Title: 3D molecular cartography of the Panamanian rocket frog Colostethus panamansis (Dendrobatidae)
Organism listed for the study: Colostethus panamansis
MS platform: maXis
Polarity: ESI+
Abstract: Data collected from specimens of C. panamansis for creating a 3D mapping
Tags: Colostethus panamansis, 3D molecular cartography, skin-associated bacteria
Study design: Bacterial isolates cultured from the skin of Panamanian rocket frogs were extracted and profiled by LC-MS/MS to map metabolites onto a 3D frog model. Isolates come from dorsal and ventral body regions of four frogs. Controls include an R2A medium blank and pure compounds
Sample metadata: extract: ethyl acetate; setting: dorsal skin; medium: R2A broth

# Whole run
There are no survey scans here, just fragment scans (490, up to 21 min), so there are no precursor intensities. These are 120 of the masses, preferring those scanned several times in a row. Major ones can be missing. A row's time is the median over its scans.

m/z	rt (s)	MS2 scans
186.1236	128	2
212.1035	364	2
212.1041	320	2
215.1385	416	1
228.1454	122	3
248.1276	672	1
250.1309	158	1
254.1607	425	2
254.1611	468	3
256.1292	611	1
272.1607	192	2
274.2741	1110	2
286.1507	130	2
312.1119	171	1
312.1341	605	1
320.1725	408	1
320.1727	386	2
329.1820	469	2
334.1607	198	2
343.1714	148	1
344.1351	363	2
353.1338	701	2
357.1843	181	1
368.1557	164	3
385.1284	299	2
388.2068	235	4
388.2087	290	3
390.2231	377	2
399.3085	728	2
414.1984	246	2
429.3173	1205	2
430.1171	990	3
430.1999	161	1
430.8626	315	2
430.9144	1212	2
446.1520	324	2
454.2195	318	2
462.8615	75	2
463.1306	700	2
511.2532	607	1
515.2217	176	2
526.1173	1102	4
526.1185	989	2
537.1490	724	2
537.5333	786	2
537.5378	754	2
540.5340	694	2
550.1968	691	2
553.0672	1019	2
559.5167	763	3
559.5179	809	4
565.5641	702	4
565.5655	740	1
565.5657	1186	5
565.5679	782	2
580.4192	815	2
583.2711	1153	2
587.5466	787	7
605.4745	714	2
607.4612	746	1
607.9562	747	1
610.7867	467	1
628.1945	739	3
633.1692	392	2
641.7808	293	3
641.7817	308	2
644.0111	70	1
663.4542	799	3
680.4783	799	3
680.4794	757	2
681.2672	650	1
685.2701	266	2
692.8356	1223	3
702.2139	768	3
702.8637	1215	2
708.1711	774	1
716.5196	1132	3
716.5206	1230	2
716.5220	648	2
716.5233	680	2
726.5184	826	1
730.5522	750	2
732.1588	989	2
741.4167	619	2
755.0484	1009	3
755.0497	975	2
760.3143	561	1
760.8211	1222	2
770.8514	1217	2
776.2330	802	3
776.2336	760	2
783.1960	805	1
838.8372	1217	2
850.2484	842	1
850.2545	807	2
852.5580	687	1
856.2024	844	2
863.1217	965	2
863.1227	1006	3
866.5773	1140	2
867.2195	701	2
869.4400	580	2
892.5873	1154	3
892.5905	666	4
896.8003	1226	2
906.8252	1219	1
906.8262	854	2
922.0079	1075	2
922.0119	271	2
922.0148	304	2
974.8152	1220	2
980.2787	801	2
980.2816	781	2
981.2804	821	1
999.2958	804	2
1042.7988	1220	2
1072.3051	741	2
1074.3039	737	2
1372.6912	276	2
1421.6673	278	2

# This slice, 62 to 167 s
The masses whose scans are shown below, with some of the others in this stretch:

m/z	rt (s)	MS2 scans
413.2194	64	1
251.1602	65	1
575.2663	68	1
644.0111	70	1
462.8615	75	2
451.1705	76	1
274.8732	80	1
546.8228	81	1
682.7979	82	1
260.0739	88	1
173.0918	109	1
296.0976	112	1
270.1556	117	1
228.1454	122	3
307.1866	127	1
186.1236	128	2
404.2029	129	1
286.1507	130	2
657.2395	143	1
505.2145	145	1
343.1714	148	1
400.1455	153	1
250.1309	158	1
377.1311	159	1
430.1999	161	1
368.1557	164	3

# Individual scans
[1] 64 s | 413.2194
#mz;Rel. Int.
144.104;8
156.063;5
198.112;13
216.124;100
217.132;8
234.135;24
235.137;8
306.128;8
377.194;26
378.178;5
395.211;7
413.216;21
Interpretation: Formula candidates: C22H29N4O4+ 0.47. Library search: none.

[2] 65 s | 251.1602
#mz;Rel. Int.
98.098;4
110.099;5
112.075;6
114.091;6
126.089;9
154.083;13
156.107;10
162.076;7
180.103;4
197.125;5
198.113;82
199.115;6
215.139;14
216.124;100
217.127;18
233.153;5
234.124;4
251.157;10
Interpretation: Likely formula C10H22N2O5 ([M+H]+, ion C10H23N2O5+). (p = 0.93).
Annotated peaks: 98.098 = C6H12N+; 112.075 = C6H10NO+; 114.091 = C6H12NO+; 162.076 = C6H12NO4+; 180.103 = C10H14NO2+; 198.113 = C10H16NO3+; 215.139 = C10H19N2O3+; 216.124 = C10H18NO4+
Structure candidates for C10H22N2O5 [M+H]+, most likely first: 0.10 NCCCCNCC(=O)C(O)C(O)C(O)CO (in silico); 0.06 NCCCCNCC1(O)OCC(O)C(O)C1O (in silico); 0.04 NCCCCNC(C=O)C(O)C(O)C(O)CO (in silico); 0.80 none of these

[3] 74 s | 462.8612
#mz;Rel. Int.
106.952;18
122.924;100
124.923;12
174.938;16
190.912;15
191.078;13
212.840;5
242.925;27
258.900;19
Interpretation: Reads as inorganic or metal-containing ion. (p = 0.80)

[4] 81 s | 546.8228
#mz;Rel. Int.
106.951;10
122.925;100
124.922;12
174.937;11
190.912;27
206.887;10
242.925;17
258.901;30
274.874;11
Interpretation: Reads as inorganic or metal-containing ion. (p = 0.80)

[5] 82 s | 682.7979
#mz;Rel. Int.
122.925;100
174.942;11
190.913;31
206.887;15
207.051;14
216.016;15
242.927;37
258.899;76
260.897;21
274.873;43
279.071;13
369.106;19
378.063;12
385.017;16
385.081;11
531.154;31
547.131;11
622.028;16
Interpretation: Reads as inorganic or metal-containing ion. This scan alone may not settle the call. (p = 0.73)

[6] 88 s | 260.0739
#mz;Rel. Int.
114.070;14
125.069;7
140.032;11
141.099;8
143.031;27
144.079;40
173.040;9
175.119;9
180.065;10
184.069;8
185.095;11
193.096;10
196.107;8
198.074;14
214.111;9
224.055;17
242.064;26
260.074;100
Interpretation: Tentative composition C8H15NNaO7+. (p = 0.66).
Annotated peaks: 143.031 = C4H8NaO4+; 180.065 = C7H11NNaO3+; 198.074 = C7H13NNaO4+; 242.064 = C8H13NNaO6+; 260.074 = precursor

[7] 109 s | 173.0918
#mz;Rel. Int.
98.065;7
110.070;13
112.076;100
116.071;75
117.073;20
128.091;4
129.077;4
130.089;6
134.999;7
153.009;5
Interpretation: Low-mass fragments fit 116.071 C5H10NO2+. Formula candidates: C7H13N2O3+ 0.14. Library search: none.

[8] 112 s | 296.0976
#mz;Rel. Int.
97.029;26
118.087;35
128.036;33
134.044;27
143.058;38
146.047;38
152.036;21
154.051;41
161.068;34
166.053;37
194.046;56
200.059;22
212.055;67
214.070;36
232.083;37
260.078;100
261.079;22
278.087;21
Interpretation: Likely formula C10H17NO9 ([M+H]+, ion C10H18NO9+). (p = 0.97). Class: Carboxylic acids and derivatives.
Annotated peaks: 97.029 = C5H5O2+; 118.087 = C5H12NO2+; 128.036 = C5H6NO3+; 134.044 = C4H8NO4+; 146.047 = C5H8NO4+; 152.036 = C7H6NO3+; 154.051 = C7H8NO3+; 194.046 = C9H8NO4+; 212.055 = C9H10NO5+; 214.070 = C9H12NO5+; 232.083 = C9H14NO6+; 260.078 = C10H14NO7+; 278.087 = C10H16NO8+
Structure candidates for C10H17NO9 [M+H]+, most likely first: 0.18 O=C(O)CC(NCC(=O)C(O)C(O)C(O)CO)C(=O)O; 0.82 none of these

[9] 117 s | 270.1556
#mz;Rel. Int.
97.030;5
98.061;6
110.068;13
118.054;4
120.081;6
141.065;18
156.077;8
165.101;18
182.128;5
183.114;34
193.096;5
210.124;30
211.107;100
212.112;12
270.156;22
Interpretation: Tentative composition C11H20N5O3+. (p = 0.73).
Annotated peaks: 97.030 = C5H5O2+; 98.061 = C5H8NO+; 120.081 = C8H10N+; 141.065 = C6H9N2O2+; 156.077 = C6H10N3O2+; 182.128 = C9H16N3O+; 183.114 = C9H15N2O2+; 193.096 = C10H13N2O2+; 210.124 = C10H16N3O2+; 211.107 = C10H15N2O3+; 270.156 = precursor

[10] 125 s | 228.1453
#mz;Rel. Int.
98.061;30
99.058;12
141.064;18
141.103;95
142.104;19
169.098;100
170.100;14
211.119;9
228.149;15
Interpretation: Likely formula C9H17N5O2 ([M+H]+, ion C9H18N5O2+). (p = 0.98). Class: Carboxylic acids and derivatives.
Annotated peaks: 98.061 = C5H8NO+; 141.103 = C7H13N2O+; 169.098 = C8H13N2O2+; 211.119 = C9H15N4O2+
Structure candidates for C9H17N5O2 [M+H]+, most likely first: 0.15 CC1NC(=O)C(CCCNC(=N)N)NC1=O (in silico); 0.85 none of these

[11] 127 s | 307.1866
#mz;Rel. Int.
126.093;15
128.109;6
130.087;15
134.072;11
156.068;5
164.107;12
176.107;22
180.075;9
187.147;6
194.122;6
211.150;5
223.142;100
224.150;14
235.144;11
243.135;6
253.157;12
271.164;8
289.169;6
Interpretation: Tentative composition C13H27N2O6+. (p = 0.81).
Annotated peaks: 126.093 = C7H12NO+; 130.087 = C6H12NO2+; 164.107 = C10H14NO+; 176.107 = C11H14NO+; 223.142 = C12H19N2O2+; 224.150 = C9H22NO5+; 235.144 = C13H19N2O2+; 243.135 = C11H19N2O4+; 253.157 = C13H21N2O3+; 271.164 = C13H23N2O4+

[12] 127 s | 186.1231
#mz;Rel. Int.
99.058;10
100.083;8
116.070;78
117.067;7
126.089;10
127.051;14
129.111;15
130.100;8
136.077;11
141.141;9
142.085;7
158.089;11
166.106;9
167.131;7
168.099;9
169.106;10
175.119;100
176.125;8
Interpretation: Precursor loses C3H9N to 127.051. Low-mass fragments fit 116.070 C5H10NO2+. No formula scored well. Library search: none.

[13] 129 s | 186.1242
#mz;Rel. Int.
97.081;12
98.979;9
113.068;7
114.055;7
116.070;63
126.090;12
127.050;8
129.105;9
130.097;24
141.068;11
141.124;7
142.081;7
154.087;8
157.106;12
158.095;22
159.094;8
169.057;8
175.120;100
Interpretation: Low-mass fragments fit 116.070 C5H10NO2+. No formula scored well. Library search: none.

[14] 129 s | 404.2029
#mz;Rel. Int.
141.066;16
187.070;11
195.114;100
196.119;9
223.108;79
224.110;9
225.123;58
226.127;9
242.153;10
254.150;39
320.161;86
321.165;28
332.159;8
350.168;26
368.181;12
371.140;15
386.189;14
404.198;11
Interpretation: Precursor loses 2 H2O to 368.181, 3 H2O to 350.168. Formula candidates: C17H30N3O8+ 0.39. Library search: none.

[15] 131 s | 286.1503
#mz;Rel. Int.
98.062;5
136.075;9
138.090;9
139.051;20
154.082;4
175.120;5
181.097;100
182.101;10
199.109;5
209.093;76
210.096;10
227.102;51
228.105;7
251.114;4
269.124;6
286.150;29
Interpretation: Likely formula C11H19N5O4 ([M+H]+, ion C11H20N5O4+). (p = 0.94). Class: Carboxylic acids and derivatives.
Annotated peaks: 98.062 = C5H8NO+; 136.075 = C8H10NO+; 139.051 = C6H7N2O2+; 154.082 = C3H12N3O4+; 175.120 = C6H15N4O2+; 181.097 = C9H13N2O2+; 199.109 = C9H15N2O3+; 209.093 = C10H13N2O3+; 227.102 = C10H15N2O4+; 251.114 = C11H15N4O3+; 269.124 = C11H17N4O4+; 286.150 = precursor
Structure candidates for C11H19N5O4 [M+H]+, most likely first: 0.50 cyclo(L-arginyl-glutamyl), N=C(N)NCCCC1NC(=O)C(CCC(=O)O)NC1=O; 0.03 NC(N)=NCCCC(NC(=O)C1CCC(=O)N1)C(=O)O; 0.47 none of these

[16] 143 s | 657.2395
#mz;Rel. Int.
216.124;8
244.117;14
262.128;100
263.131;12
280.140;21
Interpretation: No formula scored well. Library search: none.

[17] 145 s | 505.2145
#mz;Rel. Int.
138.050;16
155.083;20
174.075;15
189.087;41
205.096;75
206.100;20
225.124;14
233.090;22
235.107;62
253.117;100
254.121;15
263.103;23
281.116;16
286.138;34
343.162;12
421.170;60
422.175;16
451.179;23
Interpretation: Precursor loses 3 H2O to 451.179, C6H10O5 to 343.162. No formula scored well. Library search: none.

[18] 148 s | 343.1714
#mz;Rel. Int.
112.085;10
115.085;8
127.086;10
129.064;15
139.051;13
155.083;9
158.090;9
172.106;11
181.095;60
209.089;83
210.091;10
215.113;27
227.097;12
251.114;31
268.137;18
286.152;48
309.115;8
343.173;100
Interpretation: Precursor loses C2H5NO2 to 268.137. Low-mass fragments fit 115.085 C5H11N2O+. No formula scored well. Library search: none.

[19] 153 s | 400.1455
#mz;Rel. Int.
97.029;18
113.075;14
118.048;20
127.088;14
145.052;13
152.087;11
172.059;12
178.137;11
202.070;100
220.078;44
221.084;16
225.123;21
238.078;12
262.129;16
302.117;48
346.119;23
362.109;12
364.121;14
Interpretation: Low-mass fragments fit 118.048 C4H8NO3+. No formula scored well. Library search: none.

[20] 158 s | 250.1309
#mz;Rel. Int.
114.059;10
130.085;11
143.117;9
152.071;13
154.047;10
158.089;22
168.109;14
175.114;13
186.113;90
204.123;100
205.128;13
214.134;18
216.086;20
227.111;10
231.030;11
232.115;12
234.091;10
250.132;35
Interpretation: Tentative composition C10H20NO6+. (p = 0.54). Class: Carboxylic acids and derivatives.
Annotated peaks: 130.085 = C6H12NO2+; 152.071 = C8H10NO2+; 186.113 = C9H16NO3+; 204.123 = C9H18NO4+; 216.086 = C9H14NO5+

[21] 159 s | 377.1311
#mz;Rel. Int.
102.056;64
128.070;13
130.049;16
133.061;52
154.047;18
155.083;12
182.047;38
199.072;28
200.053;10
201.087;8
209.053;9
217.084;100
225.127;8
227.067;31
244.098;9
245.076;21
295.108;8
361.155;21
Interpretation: Tentatively Asp-Glu-Asn, NC(=O)CC(NC(=O)C(CCC(=O)O)NC(=O)C(N)CC(=O)O)C(=O)O or a related isomer (C13H20N4O9, [M+H]+). (p = 0.60).
Annotated peaks: 102.056 = C4H8NO2+; 128.070 = C6H10NO2+; 130.049 = C5H8NO3+; 133.061 = C4H9N2O3+; 155.083 = C7H11N2O2+; 182.047 = C8H8NO4+; 199.072 = C8H11N2O4+; 200.053 = C3H10N3O7+; 201.087 = C8H13N2O4+; 217.084 = C8H13N2O5+; 227.067 = C9H11N2O5+

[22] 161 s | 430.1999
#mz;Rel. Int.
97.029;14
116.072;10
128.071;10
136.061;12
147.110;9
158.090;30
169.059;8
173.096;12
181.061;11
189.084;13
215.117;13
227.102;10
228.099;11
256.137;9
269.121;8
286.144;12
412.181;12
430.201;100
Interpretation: Low-mass fragments fit 116.072 C5H10NO2+. No formula scored well. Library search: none.

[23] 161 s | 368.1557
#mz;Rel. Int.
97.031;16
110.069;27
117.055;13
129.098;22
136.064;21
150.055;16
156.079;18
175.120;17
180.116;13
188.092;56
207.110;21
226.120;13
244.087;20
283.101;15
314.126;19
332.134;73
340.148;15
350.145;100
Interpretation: Precursor loses H2O to 350.145, 2 H2O to 332.134, 3 H2O to 314.126, C6H12O6 to 188.092. No formula scored well. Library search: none.

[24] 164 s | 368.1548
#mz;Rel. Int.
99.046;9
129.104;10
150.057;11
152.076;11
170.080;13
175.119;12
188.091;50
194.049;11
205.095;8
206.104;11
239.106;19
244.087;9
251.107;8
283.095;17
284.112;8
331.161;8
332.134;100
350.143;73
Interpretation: Precursor loses H2O to 350.143, 2 H2O to 332.134, C6H10O5 to 206.104, C6H12O6 to 188.091. No formula scored well. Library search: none.

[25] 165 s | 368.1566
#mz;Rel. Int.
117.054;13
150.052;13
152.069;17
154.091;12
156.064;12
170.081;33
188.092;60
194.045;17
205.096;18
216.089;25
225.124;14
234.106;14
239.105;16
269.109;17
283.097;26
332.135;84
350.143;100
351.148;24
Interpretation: Precursor loses 2 H2O to 332.135, C6H12O6 to 188.092. Low-mass fragments fit 117.054 C5H9O3+. No formula scored well. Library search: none.

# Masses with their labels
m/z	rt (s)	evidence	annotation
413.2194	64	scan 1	unknown
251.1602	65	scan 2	probably C10H22N2O5 [M+H]+
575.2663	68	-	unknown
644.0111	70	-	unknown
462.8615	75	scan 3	probably an inorganic or metal-containing ion
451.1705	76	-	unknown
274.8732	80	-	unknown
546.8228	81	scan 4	probably an inorganic or metal-containing ion
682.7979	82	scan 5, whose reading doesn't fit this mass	unknown
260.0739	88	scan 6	tentatively C8H15NNaO7+
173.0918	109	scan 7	unknown
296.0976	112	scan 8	probably C10H17NO9 [M+H]+
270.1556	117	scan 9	tentatively C11H20N5O3+
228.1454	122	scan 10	probably C9H17N5O2 [M+H]+
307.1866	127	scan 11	tentatively C13H27N2O6+
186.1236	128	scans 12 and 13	unknown
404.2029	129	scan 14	unknown
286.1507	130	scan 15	probably C11H19N5O4 [M+H]+
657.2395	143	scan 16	unknown
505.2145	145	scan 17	unknown
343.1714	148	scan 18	unknown
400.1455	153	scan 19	unknown
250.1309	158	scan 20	tentatively C10H20NO6+
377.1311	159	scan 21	tentatively Asp-Glu-Asn or an isomer, C13H20N4O9 [M+H]+
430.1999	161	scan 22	unknown
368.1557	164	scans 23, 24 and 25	unknown